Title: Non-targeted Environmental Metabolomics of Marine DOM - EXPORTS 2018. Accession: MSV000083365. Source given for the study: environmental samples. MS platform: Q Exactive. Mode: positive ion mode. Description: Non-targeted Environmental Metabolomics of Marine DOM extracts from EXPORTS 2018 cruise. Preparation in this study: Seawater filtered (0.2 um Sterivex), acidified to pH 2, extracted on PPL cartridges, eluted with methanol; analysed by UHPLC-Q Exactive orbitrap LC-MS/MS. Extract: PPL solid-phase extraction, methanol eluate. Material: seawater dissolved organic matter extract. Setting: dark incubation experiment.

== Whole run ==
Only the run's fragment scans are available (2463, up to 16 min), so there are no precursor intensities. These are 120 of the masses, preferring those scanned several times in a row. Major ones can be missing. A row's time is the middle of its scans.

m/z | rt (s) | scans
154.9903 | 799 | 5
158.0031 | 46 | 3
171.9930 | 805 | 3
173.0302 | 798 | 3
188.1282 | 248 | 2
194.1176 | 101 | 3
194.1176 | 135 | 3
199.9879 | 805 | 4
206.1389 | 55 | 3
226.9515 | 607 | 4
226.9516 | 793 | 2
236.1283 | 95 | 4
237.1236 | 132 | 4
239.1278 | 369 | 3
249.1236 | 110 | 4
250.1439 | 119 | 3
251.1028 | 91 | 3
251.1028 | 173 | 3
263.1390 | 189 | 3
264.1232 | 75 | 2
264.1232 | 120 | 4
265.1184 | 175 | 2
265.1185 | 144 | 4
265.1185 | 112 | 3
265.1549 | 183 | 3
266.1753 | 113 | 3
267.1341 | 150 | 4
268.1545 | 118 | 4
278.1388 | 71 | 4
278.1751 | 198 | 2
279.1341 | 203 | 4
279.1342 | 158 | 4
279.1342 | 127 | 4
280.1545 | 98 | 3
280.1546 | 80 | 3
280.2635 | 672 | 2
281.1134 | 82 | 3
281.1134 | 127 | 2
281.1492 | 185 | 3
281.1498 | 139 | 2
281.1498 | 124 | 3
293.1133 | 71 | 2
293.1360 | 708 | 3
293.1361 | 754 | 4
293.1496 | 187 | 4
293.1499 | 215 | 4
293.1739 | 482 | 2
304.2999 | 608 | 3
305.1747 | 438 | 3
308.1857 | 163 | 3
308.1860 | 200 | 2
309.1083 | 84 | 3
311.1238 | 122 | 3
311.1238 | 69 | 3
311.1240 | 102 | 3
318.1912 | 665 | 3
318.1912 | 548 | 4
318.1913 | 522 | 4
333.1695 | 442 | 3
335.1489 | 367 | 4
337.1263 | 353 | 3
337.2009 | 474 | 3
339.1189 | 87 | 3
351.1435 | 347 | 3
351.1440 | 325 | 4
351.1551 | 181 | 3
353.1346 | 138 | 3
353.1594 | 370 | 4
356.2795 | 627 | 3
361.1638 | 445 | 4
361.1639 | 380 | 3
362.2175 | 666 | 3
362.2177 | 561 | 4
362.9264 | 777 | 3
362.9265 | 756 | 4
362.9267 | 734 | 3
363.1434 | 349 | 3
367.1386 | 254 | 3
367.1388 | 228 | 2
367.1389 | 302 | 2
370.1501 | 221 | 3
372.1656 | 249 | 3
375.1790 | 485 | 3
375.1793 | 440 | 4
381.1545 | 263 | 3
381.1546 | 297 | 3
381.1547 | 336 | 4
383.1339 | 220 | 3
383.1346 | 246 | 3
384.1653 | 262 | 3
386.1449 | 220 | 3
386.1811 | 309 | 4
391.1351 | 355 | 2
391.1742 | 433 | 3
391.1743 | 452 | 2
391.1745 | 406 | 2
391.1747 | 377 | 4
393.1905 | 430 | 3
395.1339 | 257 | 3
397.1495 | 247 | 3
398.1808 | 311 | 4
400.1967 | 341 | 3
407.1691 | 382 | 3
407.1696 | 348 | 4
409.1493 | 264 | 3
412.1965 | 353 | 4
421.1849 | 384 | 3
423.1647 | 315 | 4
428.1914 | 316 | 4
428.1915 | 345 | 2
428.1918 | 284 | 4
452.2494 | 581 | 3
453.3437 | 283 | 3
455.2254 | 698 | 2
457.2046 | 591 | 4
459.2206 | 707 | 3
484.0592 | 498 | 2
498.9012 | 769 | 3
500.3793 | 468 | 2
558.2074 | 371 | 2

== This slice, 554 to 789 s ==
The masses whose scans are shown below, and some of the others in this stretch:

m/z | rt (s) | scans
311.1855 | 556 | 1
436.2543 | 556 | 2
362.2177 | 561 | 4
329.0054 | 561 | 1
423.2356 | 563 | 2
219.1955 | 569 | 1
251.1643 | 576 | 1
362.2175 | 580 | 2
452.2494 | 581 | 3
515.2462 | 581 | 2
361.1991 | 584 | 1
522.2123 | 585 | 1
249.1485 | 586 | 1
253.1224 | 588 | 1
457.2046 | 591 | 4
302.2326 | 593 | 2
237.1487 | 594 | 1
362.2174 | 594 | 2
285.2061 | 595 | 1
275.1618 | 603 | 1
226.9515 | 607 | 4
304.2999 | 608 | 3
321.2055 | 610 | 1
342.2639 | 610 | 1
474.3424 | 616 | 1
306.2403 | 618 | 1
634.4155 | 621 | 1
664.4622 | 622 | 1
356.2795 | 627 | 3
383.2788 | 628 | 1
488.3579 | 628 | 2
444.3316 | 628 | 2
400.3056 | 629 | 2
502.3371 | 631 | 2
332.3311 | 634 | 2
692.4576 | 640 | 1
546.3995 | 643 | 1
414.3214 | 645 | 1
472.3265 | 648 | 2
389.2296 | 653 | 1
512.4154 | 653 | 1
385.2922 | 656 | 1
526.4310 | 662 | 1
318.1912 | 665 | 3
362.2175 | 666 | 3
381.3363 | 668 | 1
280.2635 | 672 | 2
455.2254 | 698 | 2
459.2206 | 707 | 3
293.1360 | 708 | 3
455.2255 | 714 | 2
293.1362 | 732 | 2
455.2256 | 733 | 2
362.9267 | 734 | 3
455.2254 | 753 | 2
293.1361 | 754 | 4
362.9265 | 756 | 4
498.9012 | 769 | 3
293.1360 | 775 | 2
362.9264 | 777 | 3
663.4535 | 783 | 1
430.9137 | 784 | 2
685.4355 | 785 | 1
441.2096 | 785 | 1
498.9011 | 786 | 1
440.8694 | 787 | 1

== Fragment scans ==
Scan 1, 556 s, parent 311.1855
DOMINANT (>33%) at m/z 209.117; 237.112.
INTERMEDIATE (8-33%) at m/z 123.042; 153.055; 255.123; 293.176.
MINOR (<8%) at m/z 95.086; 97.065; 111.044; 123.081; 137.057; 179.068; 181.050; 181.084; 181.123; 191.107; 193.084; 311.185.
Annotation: Ion formula probably C17H27O5+. Confidence 0.83.
Fragment ions:
311.185 precursor
293.176 C17H25O4+ (H2O lost)
255.123 C13H19O5+ (C4H8 lost)
237.112 C13H17O4+ (C4H10O lost)
209.117 C12H17O3+ (C5H10O2 lost)
191.107 C12H15O2+ (C5H12O3 lost)
181.050 C9H9O4+ (C8H18O lost)
153.055 C8H9O3+ (C9H18O2 lost)
111.044 C6H7O2+

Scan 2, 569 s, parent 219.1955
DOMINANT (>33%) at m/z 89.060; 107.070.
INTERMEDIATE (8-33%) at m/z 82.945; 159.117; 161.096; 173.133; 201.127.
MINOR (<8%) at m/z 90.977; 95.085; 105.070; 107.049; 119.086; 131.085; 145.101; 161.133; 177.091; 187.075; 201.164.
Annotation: Ion C12H27O3+, likely [M+H]+ of C12H26O3; structure open. Confidence 0.95.
Fragment ions:
107.070 C4H11O3+ (C8H16 lost)
95.085 C7H11+

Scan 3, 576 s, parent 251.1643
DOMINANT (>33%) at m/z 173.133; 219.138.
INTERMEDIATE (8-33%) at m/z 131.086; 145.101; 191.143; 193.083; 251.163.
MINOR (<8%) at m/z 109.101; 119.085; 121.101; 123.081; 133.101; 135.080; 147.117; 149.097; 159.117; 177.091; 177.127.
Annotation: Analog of Methyl jasmonate (CCC=CCC1C(=O)CCC1CC(=O)OC); mass difference +26.0157, +C2H2. So [M+H]+ of C15H22O3. The link is tentative.
Fragment ions:
251.163 precursor
219.138 C14H19O2+ (CH4O lost)
191.143 C13H19O+ (C2H4O2 lost)
177.127 C12H17O+ (C3H6O2 lost)
177.091 C11H13O2+ (C4H10O lost)
173.133 C13H17+ (C2H6O3 lost)
159.117 C12H15+ (C3H8O3 lost)
149.097 C10H13O+ (C5H10O2 lost)
147.117 C11H15+ (C4H8O3 lost)
145.101 C11H13+ (C4H10O3 lost)
135.080 C9H11O+ (C6H12O2 lost)
133.101 C10H13+ (C5H10O3 lost)
131.086 C10H11+ (C5H12O3 lost)
121.101 C9H13+ (C6H10O3 lost)
119.085 C9H11+ (C6H12O3 lost)
109.101 C8H13+ (C7H10O3 lost)

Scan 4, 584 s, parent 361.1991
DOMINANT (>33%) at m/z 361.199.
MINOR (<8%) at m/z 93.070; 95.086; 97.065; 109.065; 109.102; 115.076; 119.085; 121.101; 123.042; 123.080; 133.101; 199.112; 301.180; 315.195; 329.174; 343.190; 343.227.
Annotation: Ion formula probably C19H30NaO5+. Confidence 0.54.
Fragment ions:
361.199 precursor
301.180 C19H25O3+
133.101 C10H13+
123.042 C5H8NaO2+
121.101 C9H13+
119.085 C9H11+
115.076 C6H11O2+
109.102 C8H13+
109.065 C7H9O+
97.065 C6H9O+
95.086 C7H11+
93.070 C7H9+

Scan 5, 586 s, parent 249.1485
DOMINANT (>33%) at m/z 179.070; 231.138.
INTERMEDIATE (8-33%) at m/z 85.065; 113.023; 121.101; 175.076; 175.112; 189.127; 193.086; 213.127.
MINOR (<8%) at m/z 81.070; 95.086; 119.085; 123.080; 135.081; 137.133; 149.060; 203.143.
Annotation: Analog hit: 9a-hydroxy-3,4a,5-trimethyl-5,6,7,8,8a,9-hexahydro-4H-benzo[f][1]benzofuran-2-one | CC1=C2CC3(C)C(C)CCCC3CC2(O)OC1=O | [M+H-H2O]+ | delta +15.9949 | +O. Ion formula C15H21O3+. The link is tentative.
Fragment ions:
231.138 C15H19O2+ (H2O lost)
213.127 C15H17O+ (2 H2O lost)
203.143 C14H19O+ (CH2O2 lost)
193.086 C11H13O3+ (C4H8 lost)
179.070 C10H11O3+ (C5H10 lost)
175.112 C12H15O+ (C3H6O2 lost)
175.076 C11H11O2+ (C4H10O lost)
149.060 C9H9O2+ (C6H12O lost)
135.081 C9H11O+ (C6H10O2 lost)
121.101 C9H13+ (C6H8O3 lost)
119.085 C9H11+ (C6H10O3 lost)
95.086 C7H11+ (C8H10O3 lost)
85.065 C5H9O+ (C10H12O2 lost)
81.070 C6H9+ (C9H12O3 lost)

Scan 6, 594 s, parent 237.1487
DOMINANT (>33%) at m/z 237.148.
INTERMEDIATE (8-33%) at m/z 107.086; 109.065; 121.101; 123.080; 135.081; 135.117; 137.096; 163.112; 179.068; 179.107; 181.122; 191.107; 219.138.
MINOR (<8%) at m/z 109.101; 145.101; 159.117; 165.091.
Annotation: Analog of Walleminone (C=C1CC(O)C(O)C(C)C(=O)CC2C1CC2(C)C); mass difference -16.0313, -CH4. Likely C14H20O3, observed as [M+H]+. The formula is firmer than the structure.
Fragment ions:
237.148 precursor
219.138 C14H19O2+ (H2O lost)
181.122 C11H17O2+ (C3H4O lost)
179.107 C11H15O2+ (C3H6O lost)
165.091 C10H13O2+ (C4H8O lost)
163.112 C11H15O+ (C3H6O2 lost)
159.117 C12H15+ (C2H6O3 lost)
145.101 C11H13+ (C3H8O3 lost)
137.096 C9H13O+ (C5H8O2 lost)
135.117 C10H15+ (C4H6O3 lost)
135.081 C9H11O+ (C5H10O2 lost)
121.101 C9H13+ (C5H8O3 lost)
109.101 C8H13+ (C6H8O3 lost)
109.065 C7H9O+ (C7H12O2 lost)
107.086 C8H11+ (C6H10O3 lost)

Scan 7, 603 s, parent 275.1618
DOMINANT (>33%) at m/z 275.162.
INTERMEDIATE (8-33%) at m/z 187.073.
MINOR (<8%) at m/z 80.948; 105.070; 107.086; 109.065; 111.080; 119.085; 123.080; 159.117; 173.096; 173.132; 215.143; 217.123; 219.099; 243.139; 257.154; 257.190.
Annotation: Ion C15H24NaO3+, likely [M+Na]+ of C15H24O3; structure open. Confidence 0.97.
Fragment ions:
275.162 precursor
219.099 C11H16NaO3+ (C4H8 lost)
215.143 C15H19O+
187.073 C10H12NaO2+ (C5H12O lost)
173.132 C13H17+
173.096 C12H13O+
159.117 C12H15+
119.085 C9H11+ (C6H13NaO3 lost)
111.080 C7H11O+ (C8H13NaO2 lost)
109.065 C7H9O+ (C8H15NaO2 lost)
107.086 C8H11+ (C7H13NaO3 lost)
105.070 C8H9+ (C7H15NaO3 lost)

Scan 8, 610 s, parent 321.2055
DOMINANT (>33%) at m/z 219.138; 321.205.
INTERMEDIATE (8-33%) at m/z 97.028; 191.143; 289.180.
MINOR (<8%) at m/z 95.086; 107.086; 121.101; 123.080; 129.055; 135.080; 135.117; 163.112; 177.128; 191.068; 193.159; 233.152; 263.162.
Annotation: Ion C19H29O4+, likely [M+H]+ of C19H28O4; structure open. Confidence 0.72.
Fragment ions:
321.205 precursor
289.180 C18H25O3+ (CH4O lost)
219.138 C14H19O2+ (C5H10O2 lost)
193.159 C13H21O+ (C6H8O3 lost)
191.143 C13H19O+ (C6H10O3 lost)
177.128 C12H17O+ (C7H12O3 lost)
135.117 C10H15+ (C9H14O4 lost)
135.080 C9H11O+ (C10H18O3 lost)
129.055 C6H9O3+ (C13H20O lost)
97.028 C5H5O2+
95.086 C7H11+

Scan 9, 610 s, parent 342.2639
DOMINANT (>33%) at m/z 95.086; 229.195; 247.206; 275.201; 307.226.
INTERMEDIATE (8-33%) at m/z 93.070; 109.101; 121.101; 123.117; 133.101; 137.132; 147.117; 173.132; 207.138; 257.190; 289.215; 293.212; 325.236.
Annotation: Ion formula C19H36NO4+; adduct and structure open. Confidence 1.00.
Fragment ions:
325.236 C19H33O4+ (NH3 lost)
307.226 C19H31O3+ (H2O + NH3 lost)
293.212 C18H29O3+
289.215 C19H29O2+ (2 H2O + NH3 lost)
275.201 C18H27O2+
257.190 C18H25O+
247.206 C17H27O+
229.195 C17H25+
173.132 C13H17+
147.117 C11H15+
137.132 C10H17+
133.101 C10H13+
123.117 C9H15+
121.101 C9H13+
109.101 C8H13+
95.086 C7H11+
93.070 C7H9+

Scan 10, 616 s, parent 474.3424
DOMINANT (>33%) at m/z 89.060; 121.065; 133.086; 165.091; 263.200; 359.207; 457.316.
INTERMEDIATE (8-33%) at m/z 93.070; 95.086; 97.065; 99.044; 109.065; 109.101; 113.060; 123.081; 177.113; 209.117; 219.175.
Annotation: Ion C25H48NO7+, likely [M+NH4]+ of C25H44O7; structure open. Confidence 0.97.
Fragment ions:
457.316 C25H45O7+ (NH3 lost)
359.207 C18H31O7+ (C7H17N lost)
219.175 C15H23O+
209.117 C12H17O3+
165.091 C10H13O2+
121.065 C8H9O+
113.060 C6H9O2+
109.101 C8H13+
109.065 C7H9O+
99.044 C5H7O2+
97.065 C6H9O+
95.086 C7H11+
93.070 C7H9+

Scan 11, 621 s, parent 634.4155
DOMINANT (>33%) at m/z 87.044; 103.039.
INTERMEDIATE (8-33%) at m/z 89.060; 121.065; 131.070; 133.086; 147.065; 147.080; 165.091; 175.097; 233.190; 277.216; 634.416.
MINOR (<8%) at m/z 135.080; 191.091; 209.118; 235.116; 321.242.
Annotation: Ion C32H60NO11+, likely [M+NH4]+ of C32H56O11; structure open. Confidence 0.99. Likely class: Benzene and substituted derivatives.
Fragment ions:
634.416 precursor
321.242 C20H33O3+
277.216 C18H29O2+
233.190 C16H25O+
191.091 C8H15O5+
175.097 C8H15O4+
165.091 C10H13O2+
147.080 C10H11O+
147.065 C6H11O4+
135.080 C9H11O+
133.086 C6H13O3+
131.070 C6H11O3+
121.065 C8H9O+
103.039 C4H7O3+
89.060 C4H9O2+
87.044 C4H7O2+
Chance of each structure for C32H56O11 [M+NH4]+:
CC(C)(C)CC(C)(C)c1ccc(OCCOCCOCCOCCOCCOCCOCCOCCOCC(=O)O)cc1 (in silico) (0.09)
CCCCCCCCc1ccccc1OCCOCCOCCOCCOCCOCCOCCOCCOCC(=O)O (0.06)
CCCCCCCCc1ccc(OCCOCCOCCOCCOCCOCCOCCOCCOCC(=O)O)cc1 (0.03)
other (0.82)

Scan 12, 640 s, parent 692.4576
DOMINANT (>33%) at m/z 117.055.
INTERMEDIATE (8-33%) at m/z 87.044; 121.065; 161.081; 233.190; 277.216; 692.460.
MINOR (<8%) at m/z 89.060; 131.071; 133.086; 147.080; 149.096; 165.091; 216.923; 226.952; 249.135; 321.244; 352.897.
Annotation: Ion C35H66NO12+, likely [M+NH4]+ of C35H62O12; structure open. Confidence 0.97. Likely class: Benzene and substituted derivatives.
Fragment ions:
692.460 precursor
277.216 C18H29O2+
233.190 C16H25O+
165.091 C10H13O2+
161.081 C7H13O4+
147.080 C10H11O+
121.065 C8H9O+
117.055 C5H9O3+
89.060 C4H9O2+
87.044 C4H7O2+
Chance of each structure for C35H62O12 [M+NH4]+:
COC(=O)COCCOCCOCCOCCOCCOCCOCCOCCOCCOc1ccc(C(C)(C)CC(C)(C)C)cc1 (in silico) (0.20)
CCCCCCCCc1ccc(OCCOCCOCCOCCOCCOCCOCCOCCOCCOCC(=O)OC)cc1 (0.06)
other (0.74)

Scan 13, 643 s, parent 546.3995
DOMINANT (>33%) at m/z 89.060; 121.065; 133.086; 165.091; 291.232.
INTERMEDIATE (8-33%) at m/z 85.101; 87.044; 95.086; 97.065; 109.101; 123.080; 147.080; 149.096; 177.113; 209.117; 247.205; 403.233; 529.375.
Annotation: Tentatively CCCCCCCCCc1ccc(OCCOCCOCCOCCOCCOCCOCCO)cc1 or a related isomer (C29H52O8, [M+NH4]+). Confidence 0.52. Likely class: Benzene and substituted derivatives.
Fragment ions:
529.375 C29H53O8+ (NH3 lost)
403.233 C20H35O8+ (C9H21N lost)
291.232 C19H31O2+
247.205 C17H27O+
209.117 C12H17O3+
165.091 C10H13O2+
149.096 C10H13O+
147.080 C10H11O+
121.065 C8H9O+
109.101 C8H13+
97.065 C6H9O+
95.086 C7H11+
87.044 C4H7O2+
85.101 C6H13+
Chance of each structure for C29H52O8 [M+NH4]+:
CCCCCCCCCc1ccc(OCCOCCOCCOCCOCCOCCOCCO)cc1 (0.21)
CCCCCCC(C)(C)c1ccc(OCCOCCOCCOCCOCCOCCOCCO)cc1 (0.18)
other (0.61)

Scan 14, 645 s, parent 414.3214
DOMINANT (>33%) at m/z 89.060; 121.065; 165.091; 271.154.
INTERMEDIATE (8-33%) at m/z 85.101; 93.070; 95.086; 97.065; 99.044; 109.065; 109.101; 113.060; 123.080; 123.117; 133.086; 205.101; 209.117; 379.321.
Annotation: Ion formula C23H44NO5+; adduct and structure open. Confidence 1.00.
Fragment ions:
271.154 C14H23O5+ (C9H21N lost)
209.117 C12H17O3+
165.091 C10H13O2+
123.117 C9H15+
121.065 C8H9O+
113.060 C6H9O2+
109.101 C8H13+
109.065 C7H9O+
99.044 C5H7O2+
97.065 C6H9O+
95.086 C7H11+
93.070 C7H9+
85.101 C6H13+

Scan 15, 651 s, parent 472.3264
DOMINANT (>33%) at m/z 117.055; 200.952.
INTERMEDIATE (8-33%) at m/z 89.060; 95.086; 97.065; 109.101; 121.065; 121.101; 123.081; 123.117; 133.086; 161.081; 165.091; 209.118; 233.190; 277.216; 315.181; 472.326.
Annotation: Ion C25H46NO7+, likely [M+NH4]+ of C25H42O7; structure open. Confidence 0.89.
Fragment ions:
472.326 precursor
315.181 C16H27O6+ (C9H19NO lost)
277.216 C18H29O2+ (C7H17NO5 lost)
233.190 C16H25O+
209.118 C12H17O3+
165.091 C10H13O2+
161.081 C7H13O4+
123.117 C9H15+
121.101 C9H13+
121.065 C8H9O+
117.055 C5H9O3+
109.101 C8H13+
97.065 C6H9O+
95.086 C7H11+

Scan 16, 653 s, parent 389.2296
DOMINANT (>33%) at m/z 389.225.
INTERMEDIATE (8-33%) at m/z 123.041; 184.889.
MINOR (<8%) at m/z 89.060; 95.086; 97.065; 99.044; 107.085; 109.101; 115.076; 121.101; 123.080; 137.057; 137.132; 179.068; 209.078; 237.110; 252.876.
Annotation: Fragments with one fitting formula: 137.132 C10H17+, 121.101 C9H13+, 115.076 C6H11O2+, 109.101 C8H13+, 107.085 C8H11+, 99.044 C5H7O2+, 97.065 C6H9O+, 95.086 C7H11+, 89.060 C4H9O2+. Possible markers: 89.060 (polyethylene glycol unit). Formula: undetermined. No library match.

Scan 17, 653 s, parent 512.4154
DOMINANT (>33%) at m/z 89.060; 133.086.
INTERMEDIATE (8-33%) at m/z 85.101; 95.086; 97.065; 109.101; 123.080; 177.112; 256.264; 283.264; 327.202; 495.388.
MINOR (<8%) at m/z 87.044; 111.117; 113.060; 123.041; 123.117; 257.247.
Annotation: Ion formula C26H58NO8+; adduct and structure open. Confidence 0.99.
Fragment ions:
495.388 C26H55O8+ (NH3 lost)
327.202 C14H31O8+ (C12H27N lost)
257.247 C16H33O2+
256.264 C16H34NO+
177.112 C8H17O4+
133.086 C6H13O3+
123.117 C9H15+
113.060 C6H9O2+
111.117 C8H15+
109.101 C8H13+
97.065 C6H9O+
95.086 C7H11+
89.060 C4H9O2+
87.044 C4H7O2+
85.101 C6H13+

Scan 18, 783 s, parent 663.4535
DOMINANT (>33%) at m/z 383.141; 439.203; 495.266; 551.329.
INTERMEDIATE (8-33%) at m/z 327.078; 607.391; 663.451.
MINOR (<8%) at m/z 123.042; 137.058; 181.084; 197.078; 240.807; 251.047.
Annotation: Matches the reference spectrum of Tris(2,4-di-tert-butylphenyl)phosphate. Formula C42H63O4P, ion [M+H]+, structure c1cc(C(C)(C)C)cc(C(C)(C)C)c1OP(=O)(Oc1ccc(C(C)(C)C)cc1C(C)(C)C)Oc1ccc(C(C)(C)C)cc1C(C)(C)C.
Fragment ions:
663.451 precursor
607.391 C38H56O4P+ (C4H8 lost)
551.329 C34H48O4P+ (C8H16 lost)
495.266 C30H40O4P+ (C12H24 lost)
439.203 C26H32O4P+
383.141 C22H24O4P+

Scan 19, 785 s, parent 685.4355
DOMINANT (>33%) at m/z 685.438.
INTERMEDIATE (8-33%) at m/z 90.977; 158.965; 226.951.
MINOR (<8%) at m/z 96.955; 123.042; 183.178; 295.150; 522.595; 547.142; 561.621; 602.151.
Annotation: Elutes with scan 18, and together they fit one molecule, C42H63O4P, as [M+H]+ there and [M+Na]+ here. That would make the ion C42H63NaO4P+.

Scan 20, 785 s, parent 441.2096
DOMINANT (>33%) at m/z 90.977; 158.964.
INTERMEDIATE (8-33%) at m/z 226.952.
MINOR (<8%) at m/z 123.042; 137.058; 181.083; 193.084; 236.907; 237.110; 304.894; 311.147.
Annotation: Ion formula C20H34NaO9+; adduct and structure open. This scan alone may not settle the call. Some main peaks are unassigned, so the spectrum may be mixed.

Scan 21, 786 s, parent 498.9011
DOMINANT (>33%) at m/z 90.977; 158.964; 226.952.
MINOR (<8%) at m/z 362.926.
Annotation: Reads as salt cluster ion. Confidence 0.96.

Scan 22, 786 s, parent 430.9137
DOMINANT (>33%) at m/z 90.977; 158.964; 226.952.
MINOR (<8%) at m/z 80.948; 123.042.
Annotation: Reads as salt cluster ion. Confidence 0.84.

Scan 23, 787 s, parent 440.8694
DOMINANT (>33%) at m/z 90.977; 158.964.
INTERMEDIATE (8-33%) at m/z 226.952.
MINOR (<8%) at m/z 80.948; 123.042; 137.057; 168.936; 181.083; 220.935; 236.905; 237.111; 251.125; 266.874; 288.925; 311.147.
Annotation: Reads as inorganic or metal-containing ion. Confidence 0.80.

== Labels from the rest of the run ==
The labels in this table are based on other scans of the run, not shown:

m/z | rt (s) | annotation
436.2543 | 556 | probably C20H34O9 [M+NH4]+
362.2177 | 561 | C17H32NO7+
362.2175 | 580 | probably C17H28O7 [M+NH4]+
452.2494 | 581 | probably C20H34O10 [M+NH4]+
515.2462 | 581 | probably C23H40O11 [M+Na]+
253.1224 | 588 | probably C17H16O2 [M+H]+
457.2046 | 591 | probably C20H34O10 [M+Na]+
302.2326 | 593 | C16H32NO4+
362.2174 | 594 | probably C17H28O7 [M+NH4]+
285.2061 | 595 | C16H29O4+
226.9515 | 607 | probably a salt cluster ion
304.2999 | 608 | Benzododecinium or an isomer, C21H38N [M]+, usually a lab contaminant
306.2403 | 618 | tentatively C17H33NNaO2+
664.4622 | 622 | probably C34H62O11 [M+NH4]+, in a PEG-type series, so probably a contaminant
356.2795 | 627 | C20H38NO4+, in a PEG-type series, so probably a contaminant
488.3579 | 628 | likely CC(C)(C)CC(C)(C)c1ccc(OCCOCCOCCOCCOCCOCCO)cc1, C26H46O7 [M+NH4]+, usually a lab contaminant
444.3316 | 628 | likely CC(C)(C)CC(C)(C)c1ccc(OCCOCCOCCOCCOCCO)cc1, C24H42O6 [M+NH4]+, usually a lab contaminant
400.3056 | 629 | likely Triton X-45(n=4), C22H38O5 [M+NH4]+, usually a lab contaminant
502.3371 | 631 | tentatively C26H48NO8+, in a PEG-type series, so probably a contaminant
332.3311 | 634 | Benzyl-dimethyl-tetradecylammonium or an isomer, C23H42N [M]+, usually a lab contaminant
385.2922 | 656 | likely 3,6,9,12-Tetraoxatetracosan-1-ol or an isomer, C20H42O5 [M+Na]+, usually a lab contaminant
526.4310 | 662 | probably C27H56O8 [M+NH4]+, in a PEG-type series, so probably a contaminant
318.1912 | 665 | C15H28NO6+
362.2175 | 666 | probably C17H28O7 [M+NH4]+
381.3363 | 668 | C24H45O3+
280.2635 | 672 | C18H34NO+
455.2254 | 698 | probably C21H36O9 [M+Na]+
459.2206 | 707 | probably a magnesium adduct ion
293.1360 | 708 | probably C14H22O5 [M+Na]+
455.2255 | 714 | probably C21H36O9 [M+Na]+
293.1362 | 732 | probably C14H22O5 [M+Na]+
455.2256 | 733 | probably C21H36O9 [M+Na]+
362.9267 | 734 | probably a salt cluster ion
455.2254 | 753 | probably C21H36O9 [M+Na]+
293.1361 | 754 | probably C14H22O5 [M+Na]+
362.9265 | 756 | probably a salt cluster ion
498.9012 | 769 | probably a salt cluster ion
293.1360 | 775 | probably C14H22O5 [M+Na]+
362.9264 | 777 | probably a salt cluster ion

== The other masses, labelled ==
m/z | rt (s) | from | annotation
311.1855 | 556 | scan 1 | tentatively C17H27O5+
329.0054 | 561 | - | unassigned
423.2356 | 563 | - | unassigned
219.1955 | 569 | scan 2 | probably C12H26O3 [M+H]+
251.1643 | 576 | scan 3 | probably C15H22O3 [M+H]+
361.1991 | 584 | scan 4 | tentatively C19H30NaO5+
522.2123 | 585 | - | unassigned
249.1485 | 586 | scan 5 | C15H21O3+
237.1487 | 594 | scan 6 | probably C14H20O3 [M+H]+
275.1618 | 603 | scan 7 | probably C15H24O3 [M+Na]+
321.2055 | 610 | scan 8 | probably C19H28O4 [M+H]+
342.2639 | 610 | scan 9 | C19H36NO4+
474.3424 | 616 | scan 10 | probably C25H44O7 [M+NH4]+
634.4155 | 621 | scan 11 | probably C32H56O11 [M+NH4]+, in a PEG-type series, so probably a contaminant
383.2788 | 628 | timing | probably [M+H]+ of the molecule that gives 400.3056 (likely Triton X-45(n=4)), usually a lab contaminant
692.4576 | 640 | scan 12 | probably C35H62O12 [M+NH4]+, in a PEG-type series, so probably a contaminant
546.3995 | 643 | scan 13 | tentatively CCCCCCCCCc1ccc(OCCOCCOCCOCCOCCOCCOCCO)cc1 or an isomer, C29H52O8 [M+NH4]+, usually a lab contaminant
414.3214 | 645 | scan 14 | C23H44NO5+
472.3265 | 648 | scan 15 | probably C25H42O7 [M+NH4]+, in a PEG-type series, so probably a contaminant
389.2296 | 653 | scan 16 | unassigned
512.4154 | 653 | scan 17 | C26H58NO8+
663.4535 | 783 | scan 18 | putatively Tris(2,4-di-tert-butylphenyl)phosphate, C42H63O4P [M+H]+, usually a lab contaminant
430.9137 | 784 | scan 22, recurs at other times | probably a salt cluster ion (perhaps background, or a peak's tail)
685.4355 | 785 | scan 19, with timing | probably [M+Na]+ of the molecule that gives 663.4535 (putatively Tris(2,4-di-tert-butylphenyl)phosphate), usually a lab contaminant
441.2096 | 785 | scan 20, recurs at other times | probably C20H34NaO9+ (the spectrum may be mixed) (perhaps background, or a peak's tail)
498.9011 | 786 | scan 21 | probably a salt cluster ion
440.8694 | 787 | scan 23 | probably an inorganic or metal-containing ion

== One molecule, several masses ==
- At 629 s, 2 masses probably come from one molecule, likely Triton X-45(n=4) (C22H38O5), usually a lab contaminant: 400.3056 [M+NH4]+ and 383.2788 [M+H]+.
- At 783 s, 2 masses probably come from one molecule, putatively Tris(2,4-di-tert-butylphenyl)phosphate (C42H63O4P), usually a lab contaminant: 663.4535 [M+H]+ and 685.4355 [M+Na]+.